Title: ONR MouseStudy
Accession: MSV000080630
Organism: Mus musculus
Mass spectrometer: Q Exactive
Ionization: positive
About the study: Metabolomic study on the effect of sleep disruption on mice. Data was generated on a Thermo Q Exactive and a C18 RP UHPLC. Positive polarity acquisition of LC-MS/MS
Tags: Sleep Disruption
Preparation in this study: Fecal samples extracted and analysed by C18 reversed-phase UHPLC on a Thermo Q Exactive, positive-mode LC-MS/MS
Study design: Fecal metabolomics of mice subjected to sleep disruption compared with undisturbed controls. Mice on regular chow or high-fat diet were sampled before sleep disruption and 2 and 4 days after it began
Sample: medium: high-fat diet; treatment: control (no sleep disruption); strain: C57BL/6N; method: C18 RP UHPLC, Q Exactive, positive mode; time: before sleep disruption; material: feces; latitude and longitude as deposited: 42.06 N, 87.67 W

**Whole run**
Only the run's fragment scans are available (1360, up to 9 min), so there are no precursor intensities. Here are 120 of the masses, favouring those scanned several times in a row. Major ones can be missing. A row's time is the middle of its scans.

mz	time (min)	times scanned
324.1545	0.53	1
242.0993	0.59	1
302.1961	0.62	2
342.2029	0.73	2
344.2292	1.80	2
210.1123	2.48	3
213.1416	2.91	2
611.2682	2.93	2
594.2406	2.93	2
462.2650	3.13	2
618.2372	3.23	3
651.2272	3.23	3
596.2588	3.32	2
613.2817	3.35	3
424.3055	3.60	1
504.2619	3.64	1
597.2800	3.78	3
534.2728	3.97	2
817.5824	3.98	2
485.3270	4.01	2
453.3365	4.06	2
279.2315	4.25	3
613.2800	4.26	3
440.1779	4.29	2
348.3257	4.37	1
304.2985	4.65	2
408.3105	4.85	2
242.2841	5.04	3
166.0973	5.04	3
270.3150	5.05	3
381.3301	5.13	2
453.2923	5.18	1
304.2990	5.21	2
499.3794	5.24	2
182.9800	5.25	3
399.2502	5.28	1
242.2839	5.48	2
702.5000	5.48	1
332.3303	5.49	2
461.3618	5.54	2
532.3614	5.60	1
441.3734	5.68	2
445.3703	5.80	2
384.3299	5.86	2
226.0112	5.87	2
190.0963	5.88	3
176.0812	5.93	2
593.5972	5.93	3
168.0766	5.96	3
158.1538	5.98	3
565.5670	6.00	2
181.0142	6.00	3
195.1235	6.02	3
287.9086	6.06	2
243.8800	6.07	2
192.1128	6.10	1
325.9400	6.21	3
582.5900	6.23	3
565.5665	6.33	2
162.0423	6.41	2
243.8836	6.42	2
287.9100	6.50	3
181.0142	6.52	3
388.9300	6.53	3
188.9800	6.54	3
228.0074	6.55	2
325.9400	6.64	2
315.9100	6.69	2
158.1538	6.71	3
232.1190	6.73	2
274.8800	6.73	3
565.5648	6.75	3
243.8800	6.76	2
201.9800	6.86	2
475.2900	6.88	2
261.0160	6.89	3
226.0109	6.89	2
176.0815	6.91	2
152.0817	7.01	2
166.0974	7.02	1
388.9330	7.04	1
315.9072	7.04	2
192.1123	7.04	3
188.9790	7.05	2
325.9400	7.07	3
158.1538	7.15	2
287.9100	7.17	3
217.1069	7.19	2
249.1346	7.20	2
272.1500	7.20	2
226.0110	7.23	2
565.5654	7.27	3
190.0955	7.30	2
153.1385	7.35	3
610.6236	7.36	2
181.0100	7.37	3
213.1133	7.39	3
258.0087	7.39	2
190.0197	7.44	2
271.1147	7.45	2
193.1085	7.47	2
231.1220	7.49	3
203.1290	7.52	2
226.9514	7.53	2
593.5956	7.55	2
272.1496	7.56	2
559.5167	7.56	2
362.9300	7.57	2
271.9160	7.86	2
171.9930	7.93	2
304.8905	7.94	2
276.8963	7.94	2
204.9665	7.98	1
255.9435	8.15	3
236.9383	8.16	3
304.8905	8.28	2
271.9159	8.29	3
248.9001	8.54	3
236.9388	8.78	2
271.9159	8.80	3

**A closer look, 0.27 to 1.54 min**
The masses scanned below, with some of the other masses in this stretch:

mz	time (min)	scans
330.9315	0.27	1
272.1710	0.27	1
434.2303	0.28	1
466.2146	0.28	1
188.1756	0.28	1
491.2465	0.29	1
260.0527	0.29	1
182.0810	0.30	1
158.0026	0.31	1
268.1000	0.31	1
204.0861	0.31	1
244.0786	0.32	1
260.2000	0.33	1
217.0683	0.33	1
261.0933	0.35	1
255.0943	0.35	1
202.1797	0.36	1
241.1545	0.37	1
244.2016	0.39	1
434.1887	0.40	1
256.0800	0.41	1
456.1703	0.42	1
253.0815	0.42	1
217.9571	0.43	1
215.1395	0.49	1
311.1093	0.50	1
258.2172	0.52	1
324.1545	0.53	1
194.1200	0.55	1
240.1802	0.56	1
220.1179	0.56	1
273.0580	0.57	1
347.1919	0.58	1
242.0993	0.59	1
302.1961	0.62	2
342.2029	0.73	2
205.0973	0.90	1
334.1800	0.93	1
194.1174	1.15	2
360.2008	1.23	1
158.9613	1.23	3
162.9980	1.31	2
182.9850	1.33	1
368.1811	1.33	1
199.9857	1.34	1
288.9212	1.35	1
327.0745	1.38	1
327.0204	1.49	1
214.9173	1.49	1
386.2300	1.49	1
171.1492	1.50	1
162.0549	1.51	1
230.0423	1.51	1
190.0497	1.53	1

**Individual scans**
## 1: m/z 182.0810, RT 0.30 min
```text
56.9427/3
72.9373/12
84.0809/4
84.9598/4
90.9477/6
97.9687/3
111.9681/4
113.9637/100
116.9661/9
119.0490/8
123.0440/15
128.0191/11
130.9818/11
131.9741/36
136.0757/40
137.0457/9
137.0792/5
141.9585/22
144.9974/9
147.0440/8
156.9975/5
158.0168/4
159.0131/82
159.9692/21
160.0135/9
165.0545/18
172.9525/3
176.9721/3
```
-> Composition C9H12NO3+; not identified further. Much of the strong signal is not assigned to this ion.

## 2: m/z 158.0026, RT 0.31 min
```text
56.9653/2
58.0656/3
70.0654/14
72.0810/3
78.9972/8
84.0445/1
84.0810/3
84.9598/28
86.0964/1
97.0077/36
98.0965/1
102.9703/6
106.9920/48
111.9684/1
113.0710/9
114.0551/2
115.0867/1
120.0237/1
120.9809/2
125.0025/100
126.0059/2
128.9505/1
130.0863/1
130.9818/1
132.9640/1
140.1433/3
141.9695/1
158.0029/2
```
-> Likely calcium adduct ion: CaC6H4N3+. (p = 0.67)

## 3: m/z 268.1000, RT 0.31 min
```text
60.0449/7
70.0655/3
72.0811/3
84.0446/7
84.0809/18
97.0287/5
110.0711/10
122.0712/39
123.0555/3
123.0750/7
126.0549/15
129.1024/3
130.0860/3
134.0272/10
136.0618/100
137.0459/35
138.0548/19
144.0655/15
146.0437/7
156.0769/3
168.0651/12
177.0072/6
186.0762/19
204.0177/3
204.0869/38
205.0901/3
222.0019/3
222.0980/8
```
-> Small ions: 144.0655 C6H10NO3+, 84.0809 C5H10N+, 84.0446 C4H6NO+, 60.0449 C2H6NO+. Commonly read as 84.0809 (lysine or pipecolate immonium), though other structures fit.

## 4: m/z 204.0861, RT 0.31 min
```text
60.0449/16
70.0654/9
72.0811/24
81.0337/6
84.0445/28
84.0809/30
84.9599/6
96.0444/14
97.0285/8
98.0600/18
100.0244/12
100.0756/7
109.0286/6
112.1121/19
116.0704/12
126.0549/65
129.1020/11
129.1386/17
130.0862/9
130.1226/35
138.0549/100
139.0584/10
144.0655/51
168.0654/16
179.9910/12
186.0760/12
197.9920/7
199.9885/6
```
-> Likely N-acetylglucosamine, CC(=O)NC1C(O)OC(CO)C(O)C1O or a close isomer (C8H15NO6, [M+H-H2O]+). (p = 0.73).
Peak assignments:
  60.0449 = C2H6NO+
  70.0654 = C4H8N+
  72.0811 = C4H10N+
  81.0337 = C5H5O+
  84.0445 = C4H6NO+
  84.0809 = C5H10N+
  96.0444 = C5H6NO+
  97.0285 = C5H5O2+
  98.0600 = C5H8NO+
  100.0756 = C5H10NO+
  109.0286 = C6H5O2+
  116.0704 = C5H10NO2+ (loss of C3H4O3)
  126.0549 = C6H8NO2+ (loss of C2H6O3)
  130.0862 = C6H12NO2+ (loss of C2H2O3)
  138.0549 = C7H8NO2+
  144.0655 = C6H10NO3+ (loss of C2H4O2)
  168.0654 = C8H10NO3+ (loss of 2 H2O)
  186.0760 = C8H12NO4+ (loss of H2O)
Ranked candidates for C8H15NO6 [M+H-H2O]+:
  N-acetylglucosamine, CC(=O)NC1C(O)OC(CO)C(O)C1O (0.42)
  N-Acetyl-D-Mannosamine, CC(=O)NC(C=O)C(O)C(O)C(O)CO (0.05)
  CC(=O)NC1C(O)C(O)OC(CO)C1O (0.04)
  none of these (0.49)

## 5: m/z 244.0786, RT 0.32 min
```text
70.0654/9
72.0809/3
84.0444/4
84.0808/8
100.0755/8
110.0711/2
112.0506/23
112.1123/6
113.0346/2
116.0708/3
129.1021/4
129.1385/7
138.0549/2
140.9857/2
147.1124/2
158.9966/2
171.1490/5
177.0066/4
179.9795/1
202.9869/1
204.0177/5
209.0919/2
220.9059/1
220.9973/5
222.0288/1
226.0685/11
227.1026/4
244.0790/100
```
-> C8H15NNaO6+; most likely C8H15NO6 as [M+Na]+. No structure assigned. This scan alone may not settle the call. (p = 0.91).
Peak assignments:
  70.0654 = C4H8N+
  72.0809 = C4H10N+
  84.0444 = C4H6NO+
  84.0808 = C5H10N+
  100.0755 = C5H10NO+
  116.0708 = C5H10NO2+
  138.0549 = C7H8NO2+
  226.0685 = C8H13NNaO5+ (loss of H2O)
  244.0790 = C8H15NNaO6+ (precursor)
Ranked candidates for C8H15NO6 [M+Na]+:
  N-acetylglucosamine, CC(=O)NC1C(O)OC(CO)C(O)C1O (0.43)
  N-Acetyl-D-Mannosamine, CC(=O)NC(C=O)C(O)C(O)C(O)CO (0.07)
  CN(C=O)C1C(O)OC(CO)C(O)C1O (0.06)
  none of these (0.44)

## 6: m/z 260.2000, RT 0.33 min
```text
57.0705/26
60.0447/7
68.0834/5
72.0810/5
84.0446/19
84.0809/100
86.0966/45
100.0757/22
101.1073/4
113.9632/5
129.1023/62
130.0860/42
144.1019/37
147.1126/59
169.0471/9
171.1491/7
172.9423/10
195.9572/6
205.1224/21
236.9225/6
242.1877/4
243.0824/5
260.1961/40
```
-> Small ions: 86.0966 C5H12N+, 84.0809 C5H10N+, 84.0446 C4H6NO+, 72.0810 C4H10N+, 60.0447 C2H6NO+, 57.0705 C4H9+. Commonly read as 86.0966 (leucine or isoleucine immonium), 84.0809 (lysine or pipecolate immonium), 84.0446 (glutamate or glutamine fragment), though other structures fit.

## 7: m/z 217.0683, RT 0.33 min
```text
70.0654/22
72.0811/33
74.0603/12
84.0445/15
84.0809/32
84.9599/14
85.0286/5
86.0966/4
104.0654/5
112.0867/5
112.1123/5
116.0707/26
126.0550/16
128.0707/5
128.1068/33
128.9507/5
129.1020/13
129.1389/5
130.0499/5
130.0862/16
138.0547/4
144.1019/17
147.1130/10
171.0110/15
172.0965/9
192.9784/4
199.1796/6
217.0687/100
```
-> Small ions: 84.0445 C4H6NO+, 74.0603 C3H8NO+, 70.0654 C4H8N+. Commonly read as 84.0445 (glutamate or glutamine fragment), 70.0654 (proline immonium), though other structures fit.

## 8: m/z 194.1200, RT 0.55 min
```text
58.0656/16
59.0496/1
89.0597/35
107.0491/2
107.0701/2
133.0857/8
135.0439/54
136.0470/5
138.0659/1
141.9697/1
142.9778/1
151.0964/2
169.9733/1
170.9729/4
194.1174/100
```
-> C11H16NO2+; most likely C11H15NO2 as [M+H]+. No structure assigned. (p = 0.84).
Peak assignments:
  58.0656 = C3H8N+
  135.0439 = C8H7O2+ (loss of C3H9N)
  194.1174 = C11H16NO2+ (precursor)
Ranked candidates for C11H15NO2 [M+H]+:
  Butyl 4-aminobenzoate, CCCCOC(=O)c1ccc(N)cc1 (0.20)
  pentyl pyridine-4-carboxylate, CCCCCOC(=O)c1ccncc1 (0.04)
  none of these (0.76)

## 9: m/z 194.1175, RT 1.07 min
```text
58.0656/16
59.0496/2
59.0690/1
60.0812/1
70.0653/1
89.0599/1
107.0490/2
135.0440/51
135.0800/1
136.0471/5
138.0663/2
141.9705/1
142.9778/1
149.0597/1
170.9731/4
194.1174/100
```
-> C11H16NO2+; most likely C11H16NO2 as [M]+. No structure assigned. (p = 0.86).
Peak assignments:
  58.0656 = C3H8N+
  135.0440 = C8H7O2+ (loss of C3H9N)
  194.1174 = C11H16NO2+ (precursor)
Ranked candidates for C11H16NO2 [M]+:
  (4-carboxyphenyl)methyl-trimethylazanium, C[N+](C)(C)Cc1ccc(C(=O)O)cc1 (0.56)
  (3-carboxyphenyl)methyl-trimethylazanium, C[N+](C)(C)Cc1cccc(C(=O)O)c1 (0.06)
  none of these (0.38)

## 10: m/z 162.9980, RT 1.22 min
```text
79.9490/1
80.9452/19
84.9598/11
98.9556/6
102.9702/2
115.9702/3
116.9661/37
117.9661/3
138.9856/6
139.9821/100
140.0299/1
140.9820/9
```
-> Likely inorganic or metal-containing ion. (p = 0.80)

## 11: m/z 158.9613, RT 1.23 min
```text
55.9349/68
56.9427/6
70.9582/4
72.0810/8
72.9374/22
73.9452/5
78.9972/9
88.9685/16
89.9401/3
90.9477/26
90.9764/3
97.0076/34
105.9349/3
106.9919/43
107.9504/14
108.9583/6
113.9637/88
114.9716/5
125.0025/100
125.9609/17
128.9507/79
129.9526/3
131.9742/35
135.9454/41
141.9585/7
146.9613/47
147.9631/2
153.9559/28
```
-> Likely salt cluster ion. (p = 0.80)

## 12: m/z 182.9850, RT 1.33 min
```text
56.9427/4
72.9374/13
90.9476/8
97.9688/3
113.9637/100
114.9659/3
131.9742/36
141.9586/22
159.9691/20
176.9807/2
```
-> Likely inorganic or metal-containing ion. (p = 0.80)

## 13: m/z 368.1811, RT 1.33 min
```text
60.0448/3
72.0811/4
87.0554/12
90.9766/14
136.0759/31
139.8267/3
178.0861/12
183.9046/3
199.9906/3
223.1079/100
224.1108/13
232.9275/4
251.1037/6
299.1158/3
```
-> Likely Ser-Tyr-Val, CC(C)C(NC(=O)C(Cc1ccc(O)cc1)NC(=O)C(N)CO)C(=O)O or a close isomer (C17H25N3O6, [M+H]+). (p = 0.73).
Peak assignments:
  72.0811 = C4H10N+
  87.0554 = C3H7N2O+
  136.0759 = C8H10NO+
  178.0861 = C10H12NO2+
  223.1079 = C11H15N2O3+
  251.1037 = C12H15N2O4+

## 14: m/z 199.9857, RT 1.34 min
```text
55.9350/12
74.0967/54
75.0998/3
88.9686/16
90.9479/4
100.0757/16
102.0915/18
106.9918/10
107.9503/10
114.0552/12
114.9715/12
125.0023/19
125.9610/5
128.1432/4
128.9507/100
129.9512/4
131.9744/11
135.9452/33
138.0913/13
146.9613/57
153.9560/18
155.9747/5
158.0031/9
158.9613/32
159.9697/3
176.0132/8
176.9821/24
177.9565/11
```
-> Likely inorganic or metal-containing ion. (p = 0.80)

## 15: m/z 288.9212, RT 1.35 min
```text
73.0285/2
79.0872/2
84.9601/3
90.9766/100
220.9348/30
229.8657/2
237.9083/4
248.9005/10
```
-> Likely inorganic or metal-containing ion. (p = 0.80)

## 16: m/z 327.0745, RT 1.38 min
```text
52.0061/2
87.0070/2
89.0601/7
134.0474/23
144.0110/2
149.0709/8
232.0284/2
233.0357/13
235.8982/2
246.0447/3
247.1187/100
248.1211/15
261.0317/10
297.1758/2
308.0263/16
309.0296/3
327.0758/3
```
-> Tentative composition C12H15N4O5S+. (p = 0.68).
Peak assignments:
  89.0601 = C4H9O2+
  149.0709 = C8H9N2O+
  247.1187 = C12H15N4O2+ (loss of SO3)
  327.0758 = C12H15N4O5S+ (precursor)

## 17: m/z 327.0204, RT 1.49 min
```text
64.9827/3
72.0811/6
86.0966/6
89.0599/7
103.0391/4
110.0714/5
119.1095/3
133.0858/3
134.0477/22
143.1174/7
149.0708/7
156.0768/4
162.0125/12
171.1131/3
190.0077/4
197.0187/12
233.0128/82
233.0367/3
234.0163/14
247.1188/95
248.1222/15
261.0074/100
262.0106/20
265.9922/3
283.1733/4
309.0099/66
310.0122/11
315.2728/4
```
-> Tentative composition C11H11N4O4S2+. (p = 0.61).
Peak assignments:
  103.0391 = C4H7O3+
  110.0714 = C5H8N3+
  149.0708 = C8H9N2O+
  162.0125 = C7H4N3S+
  197.0187 = C8H9N2S2+
  233.0128 = C9H5N4O2S+ (loss of C2H6O2S)
  309.0099 = C11H9N4O3S2+ (loss of H2O)
Ranked candidates for C11H10N4O4S2 [M+H]+:
  Hirudonucleodisulfide b, CSc1c(C(O)CO)sc2nc3[nH]c(=O)[nH]c(=O)c3nc12 (0.24)
  none of these (0.76)

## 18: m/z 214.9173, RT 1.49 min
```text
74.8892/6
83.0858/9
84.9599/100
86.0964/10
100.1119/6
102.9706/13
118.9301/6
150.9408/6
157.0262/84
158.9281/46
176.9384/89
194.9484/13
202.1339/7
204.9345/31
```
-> Likely inorganic or metal-containing ion. (p = 0.80)

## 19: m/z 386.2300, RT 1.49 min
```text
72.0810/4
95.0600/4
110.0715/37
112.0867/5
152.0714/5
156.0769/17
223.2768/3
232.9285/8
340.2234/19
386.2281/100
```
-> Tentative composition C18H32N3O6+. (p = 0.62).
Peak assignments:
  72.0810 = C4H10N+
  95.0600 = C5H7N2+
  110.0715 = C5H8N3+
  112.0867 = C5H10N3+
  152.0714 = C8H10NO2+
  156.0769 = C6H10N3O2+
  340.2234 = C17H30N3O4+ (loss of CH2O2)
  386.2281 = C18H32N3O6+ (precursor)

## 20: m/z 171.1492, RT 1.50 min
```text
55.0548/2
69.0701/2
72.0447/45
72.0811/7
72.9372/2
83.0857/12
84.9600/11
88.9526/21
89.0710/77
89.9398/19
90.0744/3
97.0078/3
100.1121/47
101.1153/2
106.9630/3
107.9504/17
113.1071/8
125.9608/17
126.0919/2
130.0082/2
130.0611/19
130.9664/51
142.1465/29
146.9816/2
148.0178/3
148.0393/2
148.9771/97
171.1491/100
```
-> C9H19N2O+; most likely C9H18N2O as [M+H]+. No structure assigned.

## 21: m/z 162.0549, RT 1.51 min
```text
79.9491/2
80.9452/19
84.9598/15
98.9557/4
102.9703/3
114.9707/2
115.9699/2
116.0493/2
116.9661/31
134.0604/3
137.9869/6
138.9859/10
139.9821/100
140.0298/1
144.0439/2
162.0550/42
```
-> Composition C9H8NO2+; not identified further. Possibly formed in the source. Much of the strong signal is not assigned to this ion.

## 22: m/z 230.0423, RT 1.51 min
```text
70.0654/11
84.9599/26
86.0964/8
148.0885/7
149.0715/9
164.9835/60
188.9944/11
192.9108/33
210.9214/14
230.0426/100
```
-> Tentative composition C10H9NNaO4+. This ion alone may not settle the call.

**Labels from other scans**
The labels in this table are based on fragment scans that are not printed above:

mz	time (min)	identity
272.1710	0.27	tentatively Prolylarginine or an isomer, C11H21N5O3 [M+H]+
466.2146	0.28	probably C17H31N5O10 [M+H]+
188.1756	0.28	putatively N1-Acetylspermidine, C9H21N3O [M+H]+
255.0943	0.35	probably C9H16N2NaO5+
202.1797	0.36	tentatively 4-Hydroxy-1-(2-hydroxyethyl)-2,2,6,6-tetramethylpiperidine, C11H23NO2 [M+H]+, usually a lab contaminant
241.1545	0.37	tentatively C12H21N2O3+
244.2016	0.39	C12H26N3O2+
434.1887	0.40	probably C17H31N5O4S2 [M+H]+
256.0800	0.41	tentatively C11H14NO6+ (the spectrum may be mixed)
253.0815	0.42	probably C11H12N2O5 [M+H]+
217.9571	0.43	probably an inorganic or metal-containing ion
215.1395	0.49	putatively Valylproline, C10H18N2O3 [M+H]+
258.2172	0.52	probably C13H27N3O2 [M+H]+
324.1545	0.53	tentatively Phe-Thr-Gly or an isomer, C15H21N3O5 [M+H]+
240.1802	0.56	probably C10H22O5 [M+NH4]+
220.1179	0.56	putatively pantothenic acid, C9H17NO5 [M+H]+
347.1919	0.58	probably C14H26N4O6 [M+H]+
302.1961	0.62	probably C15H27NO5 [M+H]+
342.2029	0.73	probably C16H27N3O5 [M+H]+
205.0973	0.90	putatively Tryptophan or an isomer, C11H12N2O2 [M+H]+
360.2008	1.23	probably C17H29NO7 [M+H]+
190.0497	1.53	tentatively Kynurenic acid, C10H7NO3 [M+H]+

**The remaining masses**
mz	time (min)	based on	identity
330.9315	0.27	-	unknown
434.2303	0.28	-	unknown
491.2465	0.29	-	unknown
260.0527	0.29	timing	probably [M+K]+ of the molecule that gives 244.0786 (C8H15NO6)
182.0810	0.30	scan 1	probably C9H12NO3+ (the spectrum may be mixed)
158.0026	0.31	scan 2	probably a calcium adduct ion
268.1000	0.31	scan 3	unknown
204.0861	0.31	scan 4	likely N-acetylglucosamine or an isomer, C8H15NO6 [M+H-H2O]+
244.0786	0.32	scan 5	probably C8H15NO6 [M+Na]+
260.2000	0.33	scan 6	unknown
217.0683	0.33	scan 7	unknown
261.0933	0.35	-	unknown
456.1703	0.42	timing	probably [M+Na]+ of the molecule that gives 434.1887 (C17H31N5O4S2)
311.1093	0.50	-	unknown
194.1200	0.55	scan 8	probably C11H15NO2 [M+H]+
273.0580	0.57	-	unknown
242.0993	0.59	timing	probably [M+Na]+ of the molecule that gives 220.1179 (putatively pantothenic acid)
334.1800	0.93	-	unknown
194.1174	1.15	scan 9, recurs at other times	probably C11H16NO2 [M]+ (perhaps background, or a peak's tail)
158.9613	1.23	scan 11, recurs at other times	probably a salt cluster ion (perhaps background, or a peak's tail)
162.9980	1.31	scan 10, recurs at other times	probably an inorganic or metal-containing ion (perhaps background, or a peak's tail)
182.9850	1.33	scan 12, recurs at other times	probably an inorganic or metal-containing ion (perhaps background, or a peak's tail)
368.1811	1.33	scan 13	likely Ser-Tyr-Val or an isomer, C17H25N3O6 [M+H]+
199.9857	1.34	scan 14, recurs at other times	probably an inorganic or metal-containing ion (perhaps background, or a peak's tail)
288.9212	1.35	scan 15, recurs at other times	probably an inorganic or metal-containing ion (perhaps background, or a peak's tail)
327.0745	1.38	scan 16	tentatively C12H15N4O5S+
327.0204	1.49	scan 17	tentatively C11H11N4O4S2+
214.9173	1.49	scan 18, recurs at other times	probably an inorganic or metal-containing ion (perhaps background, or a peak's tail)
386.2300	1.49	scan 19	tentatively C18H32N3O6+
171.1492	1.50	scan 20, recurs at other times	probably C9H18N2O [M+H]+ (perhaps background, or a peak's tail)
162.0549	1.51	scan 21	probably C9H8NO2+ (the spectrum may be mixed)
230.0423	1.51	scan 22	tentatively C10H9NNaO4+

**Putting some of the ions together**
- At 0.32 min, 2 masses probably come from one molecule, C8H15NO6: 244.0786 [M+Na]+ and 260.0527 [M+K]+.
- At 0.40 min, 2 masses probably come from one molecule, C17H31N5O4S2: 434.1887 [M+H]+ and 456.1703 [M+Na]+.
- At 0.56 min, 2 masses probably come from one molecule, putatively pantothenic acid (C9H17NO5): 220.1179 [M+H]+ and 242.0993 [M+Na]+.